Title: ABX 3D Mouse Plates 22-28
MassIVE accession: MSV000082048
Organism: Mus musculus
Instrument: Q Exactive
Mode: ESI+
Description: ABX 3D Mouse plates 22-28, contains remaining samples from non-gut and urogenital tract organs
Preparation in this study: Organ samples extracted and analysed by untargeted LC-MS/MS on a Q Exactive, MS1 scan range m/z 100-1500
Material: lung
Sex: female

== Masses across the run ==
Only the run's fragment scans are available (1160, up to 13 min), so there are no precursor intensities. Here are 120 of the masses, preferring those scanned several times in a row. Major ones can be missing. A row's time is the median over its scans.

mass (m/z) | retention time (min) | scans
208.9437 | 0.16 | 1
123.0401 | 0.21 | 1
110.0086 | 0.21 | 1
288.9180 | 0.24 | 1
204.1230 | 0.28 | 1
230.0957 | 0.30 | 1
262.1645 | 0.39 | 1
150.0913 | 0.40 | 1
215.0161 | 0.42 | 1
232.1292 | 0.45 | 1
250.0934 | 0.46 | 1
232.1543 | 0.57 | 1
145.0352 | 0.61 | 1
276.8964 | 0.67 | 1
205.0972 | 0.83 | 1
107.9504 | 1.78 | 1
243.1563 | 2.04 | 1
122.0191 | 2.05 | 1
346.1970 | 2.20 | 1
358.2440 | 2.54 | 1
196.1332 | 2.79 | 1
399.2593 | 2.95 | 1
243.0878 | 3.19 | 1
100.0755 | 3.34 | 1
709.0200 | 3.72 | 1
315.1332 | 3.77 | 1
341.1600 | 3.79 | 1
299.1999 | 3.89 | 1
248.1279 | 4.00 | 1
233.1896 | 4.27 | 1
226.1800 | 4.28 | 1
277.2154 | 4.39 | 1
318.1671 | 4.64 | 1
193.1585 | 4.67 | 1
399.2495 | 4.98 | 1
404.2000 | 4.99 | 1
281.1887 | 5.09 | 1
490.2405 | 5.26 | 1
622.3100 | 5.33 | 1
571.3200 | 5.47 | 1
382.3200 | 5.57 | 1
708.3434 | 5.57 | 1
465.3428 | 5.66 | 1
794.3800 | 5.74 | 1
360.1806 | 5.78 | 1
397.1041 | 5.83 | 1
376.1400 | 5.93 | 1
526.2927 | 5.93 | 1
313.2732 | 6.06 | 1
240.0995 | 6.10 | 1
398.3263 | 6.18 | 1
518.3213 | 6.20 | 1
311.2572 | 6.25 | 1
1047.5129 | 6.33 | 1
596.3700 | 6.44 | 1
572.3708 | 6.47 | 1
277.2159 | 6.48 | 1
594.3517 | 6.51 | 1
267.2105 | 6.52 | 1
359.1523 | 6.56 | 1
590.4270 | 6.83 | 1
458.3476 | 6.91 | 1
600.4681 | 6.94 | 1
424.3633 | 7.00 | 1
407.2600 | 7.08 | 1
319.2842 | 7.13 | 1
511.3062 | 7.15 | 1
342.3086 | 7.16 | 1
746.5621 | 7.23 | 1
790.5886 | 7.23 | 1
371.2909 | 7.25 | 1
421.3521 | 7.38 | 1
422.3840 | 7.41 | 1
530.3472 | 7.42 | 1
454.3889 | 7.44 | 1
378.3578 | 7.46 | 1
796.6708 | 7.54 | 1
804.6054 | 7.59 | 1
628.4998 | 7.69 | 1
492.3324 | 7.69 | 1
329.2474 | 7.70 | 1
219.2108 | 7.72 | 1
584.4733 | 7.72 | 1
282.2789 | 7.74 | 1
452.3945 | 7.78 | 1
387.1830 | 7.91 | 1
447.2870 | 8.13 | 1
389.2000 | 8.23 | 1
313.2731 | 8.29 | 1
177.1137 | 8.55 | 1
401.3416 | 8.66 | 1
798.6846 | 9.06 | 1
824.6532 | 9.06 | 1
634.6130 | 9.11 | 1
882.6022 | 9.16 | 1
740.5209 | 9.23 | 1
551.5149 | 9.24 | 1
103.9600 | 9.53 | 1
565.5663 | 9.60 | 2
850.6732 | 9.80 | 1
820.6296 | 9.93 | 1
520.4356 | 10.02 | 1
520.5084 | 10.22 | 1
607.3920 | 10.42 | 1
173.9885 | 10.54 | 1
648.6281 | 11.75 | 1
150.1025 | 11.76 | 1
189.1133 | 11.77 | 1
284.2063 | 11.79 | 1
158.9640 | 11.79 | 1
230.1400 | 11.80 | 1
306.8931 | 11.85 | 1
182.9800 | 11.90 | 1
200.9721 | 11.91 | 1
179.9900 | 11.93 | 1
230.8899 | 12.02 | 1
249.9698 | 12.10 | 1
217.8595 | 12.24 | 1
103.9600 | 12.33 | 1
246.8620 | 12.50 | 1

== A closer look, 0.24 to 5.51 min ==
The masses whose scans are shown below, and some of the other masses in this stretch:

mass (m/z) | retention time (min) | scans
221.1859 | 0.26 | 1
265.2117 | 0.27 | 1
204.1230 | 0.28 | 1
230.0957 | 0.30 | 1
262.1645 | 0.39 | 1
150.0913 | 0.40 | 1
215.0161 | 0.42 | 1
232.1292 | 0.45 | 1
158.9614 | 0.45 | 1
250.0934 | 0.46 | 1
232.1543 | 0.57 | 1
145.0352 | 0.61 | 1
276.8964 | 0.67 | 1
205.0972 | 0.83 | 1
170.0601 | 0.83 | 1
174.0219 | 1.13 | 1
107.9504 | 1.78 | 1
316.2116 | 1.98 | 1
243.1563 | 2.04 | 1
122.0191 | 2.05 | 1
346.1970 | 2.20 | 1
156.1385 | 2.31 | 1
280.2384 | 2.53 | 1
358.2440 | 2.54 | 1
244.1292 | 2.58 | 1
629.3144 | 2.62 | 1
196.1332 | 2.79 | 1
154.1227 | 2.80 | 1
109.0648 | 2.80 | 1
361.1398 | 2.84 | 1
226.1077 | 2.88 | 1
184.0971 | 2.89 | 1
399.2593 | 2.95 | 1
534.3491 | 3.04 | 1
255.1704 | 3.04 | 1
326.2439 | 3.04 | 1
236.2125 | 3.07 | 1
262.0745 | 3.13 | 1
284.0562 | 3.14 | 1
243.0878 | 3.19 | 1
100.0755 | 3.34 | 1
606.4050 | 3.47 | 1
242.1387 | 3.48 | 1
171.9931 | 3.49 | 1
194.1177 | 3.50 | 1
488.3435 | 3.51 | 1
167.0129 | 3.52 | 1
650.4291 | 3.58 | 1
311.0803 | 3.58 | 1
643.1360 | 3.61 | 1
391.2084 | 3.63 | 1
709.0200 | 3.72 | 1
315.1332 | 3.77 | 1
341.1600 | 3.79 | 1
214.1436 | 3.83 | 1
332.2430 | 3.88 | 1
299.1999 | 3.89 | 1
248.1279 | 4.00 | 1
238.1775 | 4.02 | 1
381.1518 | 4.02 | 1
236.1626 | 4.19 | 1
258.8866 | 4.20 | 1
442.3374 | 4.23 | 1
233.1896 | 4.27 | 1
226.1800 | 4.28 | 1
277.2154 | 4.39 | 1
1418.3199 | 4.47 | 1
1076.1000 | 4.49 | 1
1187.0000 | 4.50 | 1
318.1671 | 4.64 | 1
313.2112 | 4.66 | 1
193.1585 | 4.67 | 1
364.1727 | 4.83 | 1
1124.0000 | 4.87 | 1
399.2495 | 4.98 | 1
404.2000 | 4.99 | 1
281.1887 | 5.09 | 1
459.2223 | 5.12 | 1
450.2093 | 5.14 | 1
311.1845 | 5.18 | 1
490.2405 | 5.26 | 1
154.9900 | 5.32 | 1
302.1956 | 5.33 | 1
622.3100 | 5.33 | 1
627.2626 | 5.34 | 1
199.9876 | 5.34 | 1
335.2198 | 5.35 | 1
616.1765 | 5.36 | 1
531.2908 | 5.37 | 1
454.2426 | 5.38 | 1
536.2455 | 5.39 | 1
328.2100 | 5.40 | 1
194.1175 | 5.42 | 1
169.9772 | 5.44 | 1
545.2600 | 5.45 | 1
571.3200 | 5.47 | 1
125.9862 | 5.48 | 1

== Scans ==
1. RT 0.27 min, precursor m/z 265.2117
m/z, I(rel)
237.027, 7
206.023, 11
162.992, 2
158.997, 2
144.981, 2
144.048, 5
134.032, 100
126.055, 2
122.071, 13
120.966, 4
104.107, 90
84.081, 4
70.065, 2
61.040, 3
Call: Fragments with one fitting formula: 122.071 C6H8N3+, 104.107 C5H14NO+.

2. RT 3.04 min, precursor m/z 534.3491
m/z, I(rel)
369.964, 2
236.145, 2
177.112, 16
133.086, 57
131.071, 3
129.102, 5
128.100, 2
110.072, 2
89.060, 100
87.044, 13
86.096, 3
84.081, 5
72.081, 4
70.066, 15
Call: Ion C23H52NO12+, likely [M+NH4]+ of C23H48O12; structure open. Estimated probability 0.91. Likely class: Organooxygen compounds. This scan alone may not settle the call.
Annotated peaks:
177.112 C8H17O4+
133.086 C6H13O3+
89.060 C4H9O2+
87.044 C4H7O2+
Structure candidates for C23H48O12 [M+NH4]+, most likely first:
27% CC(O)COCCOCCOCCOCCOCCOCCOCCOCCOCCOCCO
25% COCCOCCOCCOCCOCCOCCOCCOCCOCCOCCOCCO
10% OCCCOCCOCCOCCOCCOCCOCCOCCOCCOCCOCCO
3% CC(CO)OCCOCCOCCOCCOCCOCCOCCOCCOCCOCCO (in silico)
35% something else

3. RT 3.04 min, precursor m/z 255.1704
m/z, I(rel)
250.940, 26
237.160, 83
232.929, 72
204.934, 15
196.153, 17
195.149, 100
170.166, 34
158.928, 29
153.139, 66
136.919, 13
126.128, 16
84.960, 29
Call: Ion formula probably C13H23N2O3+. Estimated probability 0.57.
Annotated peaks:
237.160 C13H21N2O2+ (loss of H2O)
195.149 C11H19N2O+ (loss of C2H4O2)
153.139 C9H17N2+
126.128 C8H16N+
Structure candidates for C13H22N2O3 [M+H]+, most likely first:
11% CC(=O)N1CC2(C)CN(C(C)=O)CC(C)(C1)C2O
89% something else

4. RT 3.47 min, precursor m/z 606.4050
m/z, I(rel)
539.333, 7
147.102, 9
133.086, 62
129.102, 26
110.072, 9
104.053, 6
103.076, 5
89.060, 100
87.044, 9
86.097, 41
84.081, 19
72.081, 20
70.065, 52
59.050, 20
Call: Ion formula probably C27H60NO13+. Estimated probability 0.54.
Annotated peaks:
147.102 C7H15O3+
133.086 C6H13O3+
103.076 C5H11O2+
89.060 C4H9O2+
87.044 C4H7O2+
59.050 C3H7O+

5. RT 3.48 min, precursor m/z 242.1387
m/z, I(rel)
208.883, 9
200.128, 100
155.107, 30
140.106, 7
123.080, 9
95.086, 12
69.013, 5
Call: Ion formula probably C12H20NO4+. Estimated probability 0.88. Likely class: Carboxylic acids and derivatives.
Annotated peaks:
200.128 C10H18NO3+ (loss of C2H2O)
155.107 C9H15O2+ (loss of C3H5NO2)
140.106 C8H14NO+
123.080 C8H11O+
95.086 C7H11+

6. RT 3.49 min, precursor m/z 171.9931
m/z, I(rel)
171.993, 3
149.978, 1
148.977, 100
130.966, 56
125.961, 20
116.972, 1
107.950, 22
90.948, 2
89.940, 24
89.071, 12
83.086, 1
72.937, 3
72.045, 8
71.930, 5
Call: Likely inorganic or metal-containing ion. Estimated probability 0.80.

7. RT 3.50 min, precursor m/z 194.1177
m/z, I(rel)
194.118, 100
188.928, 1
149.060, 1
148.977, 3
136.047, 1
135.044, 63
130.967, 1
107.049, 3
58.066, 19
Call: [M]+ of C11H16NO2; best candidate, uncertain: (4-carboxyphenyl)methyl-trimethylazanium, C[N+](C)(C)Cc1ccc(C(=O)O)cc1. Estimated probability 0.58.
Annotated peaks:
194.118 precursor
135.044 C8H7O2+ (loss of C3H9N)
107.049 C7H7O+ (loss of C4H9NO)
58.066 C3H8N+
Structure candidates for C11H16NO2 [M]+, most likely first:
58% (4-carboxyphenyl)methyl-trimethylazanium, C[N+](C)(C)Cc1ccc(C(=O)O)cc1
6% (3-carboxyphenyl)methyl-trimethylazanium, C[N+](C)(C)Cc1cccc(C(=O)O)c1
36% something else

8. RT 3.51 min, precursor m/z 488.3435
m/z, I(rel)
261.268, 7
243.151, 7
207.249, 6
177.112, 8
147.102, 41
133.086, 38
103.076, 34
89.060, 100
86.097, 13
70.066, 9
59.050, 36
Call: Ion formula probably C22H50NO10+. Estimated probability 0.65.
Annotated peaks:
177.112 C8H17O4+
147.102 C7H15O3+
133.086 C6H13O3+
103.076 C5H11O2+
89.060 C4H9O2+
59.050 C3H7O+
Structure candidates for C22H46O10 [M+NH4]+, most likely first:
18% CCCOCCOCCOCCOCCOCCOCCOCCOCCOCCOC
4% COCCOCCOCCOCCOCCOCCOCCOCCOCCOC(C)C
78% something else

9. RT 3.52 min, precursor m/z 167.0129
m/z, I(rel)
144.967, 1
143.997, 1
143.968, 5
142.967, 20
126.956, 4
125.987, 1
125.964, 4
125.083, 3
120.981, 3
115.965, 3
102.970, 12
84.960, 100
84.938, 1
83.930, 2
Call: Likely inorganic or metal-containing ion. Estimated probability 0.80.

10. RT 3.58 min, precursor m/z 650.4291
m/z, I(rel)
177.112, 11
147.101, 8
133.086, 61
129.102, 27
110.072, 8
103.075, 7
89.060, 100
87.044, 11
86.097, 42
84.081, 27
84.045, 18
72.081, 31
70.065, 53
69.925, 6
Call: Ion formula probably C29H64NO14+. This scan alone may not settle the call. Estimated probability 0.80.
Annotated peaks:
177.112 C8H17O4+
147.101 C7H15O3+
133.086 C6H13O3+
103.075 C5H11O2+
89.060 C4H9O2+
87.044 C4H7O2+

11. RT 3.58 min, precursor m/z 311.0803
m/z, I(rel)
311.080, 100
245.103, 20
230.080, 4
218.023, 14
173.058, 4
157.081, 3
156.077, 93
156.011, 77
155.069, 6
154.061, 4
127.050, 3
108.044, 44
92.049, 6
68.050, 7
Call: Level 2: Sulfadimethoxine | C12H14N4O4S | [M+H]+ | COc1cc(NS(=O)(=O)c2ccc(N)cc2)nc(OC)n1 Alternative with the same formula: Sulfadoxine (COc1ncnc(NS(=O)(=O)c2ccc(N)cc2)c1OC). Class: Benzene and substituted derivatives.
Annotated peaks:
311.080 precursor
245.103 C12H13N4O2+ (loss of H2O2S)
218.023 C6H8N3O4S+ (loss of C6H7N)
156.077 C6H10N3O2+
156.011 C6H6NO2S+
154.061 C6H8N3O2+
127.050 C5H7N2O2+
108.044 C6H6NO+
92.049 C6H6N+

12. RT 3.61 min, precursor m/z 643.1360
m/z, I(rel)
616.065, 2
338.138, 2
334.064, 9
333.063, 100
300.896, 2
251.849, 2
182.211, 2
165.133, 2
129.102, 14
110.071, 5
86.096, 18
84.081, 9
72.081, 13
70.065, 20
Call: Appears at about the same time as scan 11, and the two masses fit one molecule, C12H14N4O4S, as [M+H]+ there and [2M+Na]+ here. Likely Sulfadimethoxine, COc1cc(NS(=O)(=O)c2ccc(N)cc2)nc(OC)n1 (C12H14N4O4S, [2M+Na]+). Estimated probability 0.74. Likely class: Benzene and substituted derivatives. Another ion of the same compound would help confirm this.
Annotated peaks:
129.102 C6H13N2O+
110.071 C5H8N3+
86.096 C5H12N+
84.081 C5H10N+
72.081 C4H10N+
70.065 C4H8N+

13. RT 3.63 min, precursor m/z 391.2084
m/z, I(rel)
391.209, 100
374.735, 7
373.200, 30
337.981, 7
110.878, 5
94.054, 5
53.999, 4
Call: Ion C20H32NaO6+, likely [M+Na]+ of C20H32O6; structure open. Estimated probability 0.70.
Annotated peaks:
391.209 precursor
373.200 C20H30NaO5+ (loss of H2O)

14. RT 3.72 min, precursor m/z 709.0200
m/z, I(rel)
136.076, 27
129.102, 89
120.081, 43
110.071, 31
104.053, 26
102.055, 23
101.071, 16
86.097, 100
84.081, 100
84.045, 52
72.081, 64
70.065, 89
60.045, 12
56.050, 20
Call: Fragments with one fitting formula: 136.076 C8H10NO+, 129.102 C6H13N2O+, 120.081 C8H10N+, 110.071 C5H8N3+, 102.055 C4H8NO2+, 101.071 C4H9N2O+, 86.097 C5H12N+, 84.081 C5H10N+, 84.045 C4H6NO+, 72.081 C4H10N+, 70.065 C4H8N+, 60.045 C2H6NO+, 56.050 C3H6N+.

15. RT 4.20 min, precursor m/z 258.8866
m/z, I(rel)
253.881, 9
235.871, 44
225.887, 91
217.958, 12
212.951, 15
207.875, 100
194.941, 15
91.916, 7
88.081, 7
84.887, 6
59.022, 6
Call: Reads as iron adduct ion (Fe2C4H5NO5+). Estimated probability 0.76.

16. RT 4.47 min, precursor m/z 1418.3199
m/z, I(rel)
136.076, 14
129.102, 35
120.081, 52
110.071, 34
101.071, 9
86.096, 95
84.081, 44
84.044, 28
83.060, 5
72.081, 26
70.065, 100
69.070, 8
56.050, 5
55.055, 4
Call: Fragments with one fitting formula: 136.076 C8H10NO+, 129.102 C6H13N2O+, 120.081 C8H10N+, 110.071 C5H8N3+, 101.071 C4H9N2O+, 86.096 C5H12N+, 84.081 C5H10N+, 84.044 C4H6NO+, 72.081 C4H10N+, 70.065 C4H8N+, 69.070 C5H9+, 56.050 C3H6N+.

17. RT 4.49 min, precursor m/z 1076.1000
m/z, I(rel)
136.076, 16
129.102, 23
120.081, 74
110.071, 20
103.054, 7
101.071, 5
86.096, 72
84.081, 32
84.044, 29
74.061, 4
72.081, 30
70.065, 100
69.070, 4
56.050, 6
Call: Fragments with one fitting formula: 136.076 C8H10NO+, 129.102 C6H13N2O+, 120.081 C8H10N+, 110.071 C5H8N3+, 103.054 C8H7+, 101.071 C4H9N2O+, 86.096 C5H12N+, 84.081 C5H10N+, 84.044 C4H6NO+, 72.081 C4H10N+, 70.065 C4H8N+, 56.050 C3H6N+.

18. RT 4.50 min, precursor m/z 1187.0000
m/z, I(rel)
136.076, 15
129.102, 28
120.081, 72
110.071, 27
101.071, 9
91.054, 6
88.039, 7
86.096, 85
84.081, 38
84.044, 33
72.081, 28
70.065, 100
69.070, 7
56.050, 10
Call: Fragments with one fitting formula: 136.076 C8H10NO+, 129.102 C6H13N2O+, 120.081 C8H10N+, 110.071 C5H8N3+, 101.071 C4H9N2O+, 91.054 C7H7+, 88.039 C3H6NO2+, 86.096 C5H12N+, 84.081 C5H10N+, 84.044 C4H6NO+, 72.081 C4H10N+, 70.065 C4H8N+, 69.070 C5H9+, 56.050 C3H6N+.

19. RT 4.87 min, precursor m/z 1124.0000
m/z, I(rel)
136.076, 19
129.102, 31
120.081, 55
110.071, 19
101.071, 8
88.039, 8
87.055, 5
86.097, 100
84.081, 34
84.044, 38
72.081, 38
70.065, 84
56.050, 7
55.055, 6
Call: Fragments with one fitting formula: 136.076 C8H10NO+, 129.102 C6H13N2O+, 120.081 C8H10N+, 110.071 C5H8N3+, 101.071 C4H9N2O+, 88.039 C3H6NO2+, 86.097 C5H12N+, 84.081 C5H10N+, 84.044 C4H6NO+, 72.081 C4H10N+, 70.065 C4H8N+, 56.050 C3H6N+, 55.055 C4H7+.

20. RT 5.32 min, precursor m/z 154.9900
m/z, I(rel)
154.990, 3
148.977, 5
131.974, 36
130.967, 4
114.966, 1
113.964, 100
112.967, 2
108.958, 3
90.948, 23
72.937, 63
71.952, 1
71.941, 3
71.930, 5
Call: Likely inorganic or metal-containing ion. Estimated probability 0.80.

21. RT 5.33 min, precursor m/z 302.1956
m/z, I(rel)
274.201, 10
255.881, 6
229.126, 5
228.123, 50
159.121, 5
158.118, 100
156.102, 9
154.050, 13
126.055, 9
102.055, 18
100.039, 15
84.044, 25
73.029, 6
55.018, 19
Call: Ion C15H28NO5+, likely [M+H]+ of C15H27NO5; structure open. Estimated probability 0.87.
Annotated peaks:
274.201 C14H28NO4+ (loss of CO)
228.123 C11H18NO4+ (loss of C4H10O)
158.118 C8H16NO2+
156.102 C8H14NO2+
154.050 C7H8NO3+
126.055 C6H8NO2+
102.055 C4H8NO2+
100.039 C4H6NO2+
84.044 C4H6NO+
73.029 C3H5O2+
55.018 C3H3O+

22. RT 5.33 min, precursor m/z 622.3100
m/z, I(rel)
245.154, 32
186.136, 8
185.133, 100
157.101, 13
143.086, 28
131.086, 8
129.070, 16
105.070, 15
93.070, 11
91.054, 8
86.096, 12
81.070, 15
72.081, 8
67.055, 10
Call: Ion formula probably C28H48NO14+. Estimated probability 0.76. Likely class: Prenol lipids.
Annotated peaks:
245.154 C16H21O2+
185.133 C14H17+
157.101 C12H13+
143.086 C11H11+
131.086 C10H11+
129.070 C10H9+
105.070 C8H9+
93.070 C7H9+
91.054 C7H7+
81.070 C6H9+
67.055 C5H7+
Structure candidates for C28H44O14 [M+NH4]+, most likely first:
7% C=C(C(=O)OC)C1CCC2(C)C(OC3OC(CO)C(O)C(O)C3O)CCC(=C)C2C1OC1OC(CO)C(O)C(O)C1O (in silico)
3% C=C(C(=O)OC)C1CCC2(C)C(OC3OC(CO)C(OC4OC(CO)C(O)C(O)C4O)C(O)C3O)CCC(=C)C2C1O (in silico)
90% something else

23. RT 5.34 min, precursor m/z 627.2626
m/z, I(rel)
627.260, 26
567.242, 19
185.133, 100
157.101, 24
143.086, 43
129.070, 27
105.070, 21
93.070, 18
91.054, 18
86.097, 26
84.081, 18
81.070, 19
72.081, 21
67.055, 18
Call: Neutral losses: C2H4O2 to 567.242. Fragments with one fitting formula: 157.101 C12H13+, 143.086 C11H11+, 129.070 C10H9+, 105.070 C8H9+, 93.070 C7H9+, 91.054 C7H7+, 86.097 C5H12N+, 84.081 C5H10N+, 81.070 C6H9+, 72.081 C4H10N+, 67.055 C5H7+.

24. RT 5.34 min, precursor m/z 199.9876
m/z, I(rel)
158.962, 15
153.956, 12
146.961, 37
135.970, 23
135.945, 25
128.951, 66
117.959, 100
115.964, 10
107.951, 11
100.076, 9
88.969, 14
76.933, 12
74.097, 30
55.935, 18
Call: Likely inorganic or metal-containing ion. Estimated probability 0.80.

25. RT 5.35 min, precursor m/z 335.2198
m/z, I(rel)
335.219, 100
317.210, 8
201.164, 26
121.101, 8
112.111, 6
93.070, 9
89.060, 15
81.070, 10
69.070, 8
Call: Ion formula probably C18H32NaO4+. The call may need more than this one scan. Estimated probability 0.75.
Annotated peaks:
335.219 precursor
317.210 C18H30NaO3+ (loss of H2O)
201.164 C15H21+
121.101 C9H13+
93.070 C7H9+
81.070 C6H9+
69.070 C5H9+
Structure candidates for C18H32O4 [M+Na]+, most likely first:
5% 9-hydroxy-9-[(1E,3Z)-nona-1,3-dienoxy]nonanoic acid, CCCCCC=CC=COC(O)CCCCCCCC(=O)O
95% something else

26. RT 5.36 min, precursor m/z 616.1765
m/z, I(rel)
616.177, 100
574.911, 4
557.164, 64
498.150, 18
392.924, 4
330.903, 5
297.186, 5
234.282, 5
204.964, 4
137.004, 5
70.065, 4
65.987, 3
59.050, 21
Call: Fragments with one fitting formula: 70.065 C4H8N+, 59.050 C3H7O+.

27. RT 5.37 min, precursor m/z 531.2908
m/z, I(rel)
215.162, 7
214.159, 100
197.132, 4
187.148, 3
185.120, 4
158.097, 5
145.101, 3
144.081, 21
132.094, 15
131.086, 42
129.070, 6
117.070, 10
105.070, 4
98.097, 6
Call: Formula candidates: C25H43N2O10+, score 0.52. Assuming C25H43N2O10+: assigned ions: 214.159 C15H20N+, 158.097 C11H12N+, 144.081 C10H10N+, 131.086 C10H11+, 129.070 C10H9+, 117.070 C9H9+, 98.097 C6H12N+.

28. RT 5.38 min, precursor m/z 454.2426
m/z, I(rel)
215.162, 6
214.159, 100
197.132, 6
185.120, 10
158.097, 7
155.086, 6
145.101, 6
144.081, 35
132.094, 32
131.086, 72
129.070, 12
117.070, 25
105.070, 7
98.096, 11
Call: Formula candidates: C23H36NO8+, score 0.70. Assuming C23H36NO8+: fragments: 214.159 C15H20N+, 197.132 C15H17+, 158.097 C11H12N+, 155.086 C12H11+, 145.101 C11H13+, 131.086 C10H11+, 129.070 C10H9+, 117.070 C9H9+, 105.070 C8H9+.

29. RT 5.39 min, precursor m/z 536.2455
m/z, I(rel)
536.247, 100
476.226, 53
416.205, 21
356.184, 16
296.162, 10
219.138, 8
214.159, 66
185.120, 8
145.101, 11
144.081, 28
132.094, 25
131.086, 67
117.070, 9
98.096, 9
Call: Neutral losses: C2H4O2 to 476.226, C6H12O6 to 356.184. Fragments with one fitting formula: 145.101 C11H13+, 144.081 C10H10N+, 131.086 C10H11+, 117.070 C9H9+, 98.096 C6H12N+. Formula candidates: C25H39NNaO10+, score 0.18.

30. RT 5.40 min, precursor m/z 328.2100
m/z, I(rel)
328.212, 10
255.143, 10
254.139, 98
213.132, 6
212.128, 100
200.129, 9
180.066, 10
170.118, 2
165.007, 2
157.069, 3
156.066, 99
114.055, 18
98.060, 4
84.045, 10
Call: Ion formula probably C17H30NO5+. Estimated probability 0.60.
Annotated peaks:
328.212 precursor
254.139 C13H20NO4+ (loss of C4H10O)
212.128 C11H18NO3+
200.129 C10H18NO3+
180.066 C9H10NO3+
156.066 C7H10NO3+
114.055 C5H8NO2+
84.045 C4H6NO+

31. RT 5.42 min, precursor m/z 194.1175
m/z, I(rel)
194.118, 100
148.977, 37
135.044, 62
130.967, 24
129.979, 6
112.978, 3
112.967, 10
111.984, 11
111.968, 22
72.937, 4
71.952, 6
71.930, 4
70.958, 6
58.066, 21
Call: [M]+ of C11H16NO2; best candidate, uncertain: (4-carboxyphenyl)methyl-trimethylazanium, C[N+](C)(C)Cc1ccc(C(=O)O)cc1.

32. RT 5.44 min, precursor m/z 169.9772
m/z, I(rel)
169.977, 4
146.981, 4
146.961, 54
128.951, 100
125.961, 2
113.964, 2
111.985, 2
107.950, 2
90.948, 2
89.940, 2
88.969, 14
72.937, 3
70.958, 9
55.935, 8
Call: Likely inorganic or metal-containing ion. Estimated probability 0.80.

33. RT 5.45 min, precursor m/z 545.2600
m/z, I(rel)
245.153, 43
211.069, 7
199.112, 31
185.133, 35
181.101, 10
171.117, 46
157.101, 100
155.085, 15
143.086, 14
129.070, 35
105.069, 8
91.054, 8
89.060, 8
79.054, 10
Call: Formula candidates: C26H41O12+, score 0.54. Top candidate: [M+H]+ of C26H40O12. Assuming C26H41O12+: fragments: 245.153 C16H21O2+, 199.112 C14H15O+, 185.133 C14H17+, 181.101 C14H13+, 171.117 C13H15+, 157.101 C12H13+, 155.085 C12H11+, 143.086 C11H11+, 129.070 C10H9+, 105.069 C8H9+, 91.054 C7H7+, 89.060 C4H9O2+, 79.054 C6H7+.

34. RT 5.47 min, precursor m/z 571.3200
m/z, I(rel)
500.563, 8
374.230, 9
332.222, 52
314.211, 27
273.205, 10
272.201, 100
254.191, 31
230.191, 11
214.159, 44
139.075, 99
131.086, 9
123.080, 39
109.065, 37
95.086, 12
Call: Ion formula probably C28H47N2O10+. Estimated probability 0.60.
Annotated peaks:
332.222 C20H30NO3+
314.211 C20H28NO2+
272.201 C18H26NO+
254.191 C18H24N+
230.191 C16H24N+
214.159 C15H20N+
139.075 C8H11O2+
131.086 C10H11+
123.080 C8H11O+
109.065 C7H9O+
95.086 C7H11+

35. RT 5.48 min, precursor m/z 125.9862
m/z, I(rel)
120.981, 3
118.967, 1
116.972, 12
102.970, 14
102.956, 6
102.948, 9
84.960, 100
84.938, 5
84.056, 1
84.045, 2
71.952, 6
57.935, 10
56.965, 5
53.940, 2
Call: Likely inorganic or metal-containing ion. Estimated probability 0.80.

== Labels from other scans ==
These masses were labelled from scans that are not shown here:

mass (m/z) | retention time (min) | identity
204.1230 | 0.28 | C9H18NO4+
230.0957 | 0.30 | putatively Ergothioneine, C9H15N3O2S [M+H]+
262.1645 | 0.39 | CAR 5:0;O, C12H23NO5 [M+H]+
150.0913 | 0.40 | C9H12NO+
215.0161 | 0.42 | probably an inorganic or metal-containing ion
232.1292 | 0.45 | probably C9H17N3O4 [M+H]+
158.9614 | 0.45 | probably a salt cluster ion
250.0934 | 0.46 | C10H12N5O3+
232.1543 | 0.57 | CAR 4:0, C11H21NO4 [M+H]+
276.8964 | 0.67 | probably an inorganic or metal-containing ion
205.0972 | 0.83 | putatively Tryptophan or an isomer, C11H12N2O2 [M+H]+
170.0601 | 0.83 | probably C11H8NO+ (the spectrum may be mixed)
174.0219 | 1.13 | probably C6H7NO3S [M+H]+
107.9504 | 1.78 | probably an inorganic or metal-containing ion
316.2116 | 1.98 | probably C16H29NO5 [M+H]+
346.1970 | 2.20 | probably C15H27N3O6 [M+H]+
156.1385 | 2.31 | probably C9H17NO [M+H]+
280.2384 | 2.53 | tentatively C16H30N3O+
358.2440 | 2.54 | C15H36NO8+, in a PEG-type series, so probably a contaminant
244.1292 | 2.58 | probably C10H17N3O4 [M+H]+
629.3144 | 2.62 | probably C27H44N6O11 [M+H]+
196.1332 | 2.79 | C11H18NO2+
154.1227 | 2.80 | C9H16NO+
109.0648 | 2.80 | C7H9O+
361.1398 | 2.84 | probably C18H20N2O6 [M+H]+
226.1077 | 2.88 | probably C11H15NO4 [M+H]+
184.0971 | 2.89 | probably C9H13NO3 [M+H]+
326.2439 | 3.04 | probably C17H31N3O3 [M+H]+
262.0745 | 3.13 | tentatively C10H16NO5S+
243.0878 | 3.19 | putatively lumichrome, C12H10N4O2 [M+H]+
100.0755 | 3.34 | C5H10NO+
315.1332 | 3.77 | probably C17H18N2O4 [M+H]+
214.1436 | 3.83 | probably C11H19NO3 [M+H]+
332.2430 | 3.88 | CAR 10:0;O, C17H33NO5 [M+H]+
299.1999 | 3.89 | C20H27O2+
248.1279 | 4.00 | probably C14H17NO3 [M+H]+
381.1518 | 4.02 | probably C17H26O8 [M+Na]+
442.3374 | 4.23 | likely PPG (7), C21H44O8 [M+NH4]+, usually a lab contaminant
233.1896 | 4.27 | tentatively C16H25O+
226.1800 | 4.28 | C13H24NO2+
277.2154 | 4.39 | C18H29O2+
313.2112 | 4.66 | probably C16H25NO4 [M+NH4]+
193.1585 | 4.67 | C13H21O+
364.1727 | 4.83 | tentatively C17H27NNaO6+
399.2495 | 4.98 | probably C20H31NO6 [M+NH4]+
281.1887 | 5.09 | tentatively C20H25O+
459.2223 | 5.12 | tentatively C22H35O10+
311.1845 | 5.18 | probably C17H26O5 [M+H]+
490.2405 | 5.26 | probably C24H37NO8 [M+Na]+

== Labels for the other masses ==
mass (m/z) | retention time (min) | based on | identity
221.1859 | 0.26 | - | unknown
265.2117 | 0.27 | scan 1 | unknown
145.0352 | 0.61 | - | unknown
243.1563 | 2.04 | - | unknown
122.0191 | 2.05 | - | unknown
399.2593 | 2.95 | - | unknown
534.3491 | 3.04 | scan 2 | probably C23H48O12 [M+NH4]+, in a PEG-type series, so probably a contaminant
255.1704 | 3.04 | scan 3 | tentatively C13H23N2O3+
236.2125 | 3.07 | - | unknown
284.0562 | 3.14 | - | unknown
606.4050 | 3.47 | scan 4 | tentatively C27H60NO13+
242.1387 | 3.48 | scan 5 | tentatively C12H20NO4+
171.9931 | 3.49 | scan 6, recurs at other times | probably an inorganic or metal-containing ion (perhaps background, or a peak's tail)
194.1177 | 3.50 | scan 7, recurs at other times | tentatively (4-carboxyphenyl)methyl-trimethylazanium, C11H16NO2 [M]+, usually a lab contaminant (perhaps background, or a peak's tail)
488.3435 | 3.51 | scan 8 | tentatively C22H50NO10+
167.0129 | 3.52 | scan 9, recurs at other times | probably an inorganic or metal-containing ion (perhaps background, or a peak's tail)
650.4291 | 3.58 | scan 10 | tentatively C29H64NO14+
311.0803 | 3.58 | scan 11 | putatively Sulfadimethoxine or an isomer, C12H14N4O4S [M+H]+, often an added standard
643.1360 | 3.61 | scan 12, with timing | probably [2M+Na]+ of the molecule that gives 311.0803 (putatively Sulfadimethoxine or an isomer), often an added standard
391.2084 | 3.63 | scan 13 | probably C20H32O6 [M+Na]+
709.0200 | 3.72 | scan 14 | unknown
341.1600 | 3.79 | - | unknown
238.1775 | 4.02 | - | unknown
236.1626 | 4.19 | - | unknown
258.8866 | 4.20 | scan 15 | probably an iron adduct ion
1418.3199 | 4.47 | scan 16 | unknown
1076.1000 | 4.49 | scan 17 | unknown
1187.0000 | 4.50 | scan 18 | unknown
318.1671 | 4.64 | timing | probably [M+Na]+ of the molecule that gives 313.2112 (C16H25NO4)
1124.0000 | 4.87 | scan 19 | unknown
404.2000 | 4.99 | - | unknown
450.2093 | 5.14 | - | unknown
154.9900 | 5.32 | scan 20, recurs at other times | probably an inorganic or metal-containing ion (perhaps background, or a peak's tail)
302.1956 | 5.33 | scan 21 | probably C15H27NO5 [M+H]+
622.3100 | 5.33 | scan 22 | tentatively C28H48NO14+
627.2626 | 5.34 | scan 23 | unknown
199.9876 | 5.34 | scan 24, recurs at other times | probably an inorganic or metal-containing ion (perhaps background, or a peak's tail)
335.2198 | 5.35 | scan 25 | tentatively C18H32NaO4+
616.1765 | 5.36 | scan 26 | unknown
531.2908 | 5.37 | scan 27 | unknown
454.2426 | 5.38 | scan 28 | unknown
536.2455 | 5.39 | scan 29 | unknown
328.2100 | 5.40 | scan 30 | tentatively C17H30NO5+
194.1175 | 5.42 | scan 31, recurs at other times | tentatively (4-carboxyphenyl)methyl-trimethylazanium, C11H16NO2 [M]+, usually a lab contaminant (perhaps background, or a peak's tail)
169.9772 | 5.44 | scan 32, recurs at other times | probably an inorganic or metal-containing ion (perhaps background, or a peak's tail)
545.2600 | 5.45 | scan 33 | unknown
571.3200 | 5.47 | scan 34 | tentatively C28H47N2O10+
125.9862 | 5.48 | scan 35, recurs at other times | probably an inorganic or metal-containing ion (perhaps background, or a peak's tail)

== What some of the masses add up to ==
- At 3.58 min, 2 masses probably come from one molecule, putatively Sulfadimethoxine or an isomer (C12H14N4O4S), often an added standard: 311.0803 [M+H]+ and 643.1360 [2M+Na]+.
- At 4.66 min, 2 masses probably come from one molecule, C16H25NO4: 313.2112 [M+NH4]+ and 318.1671 [M+Na]+.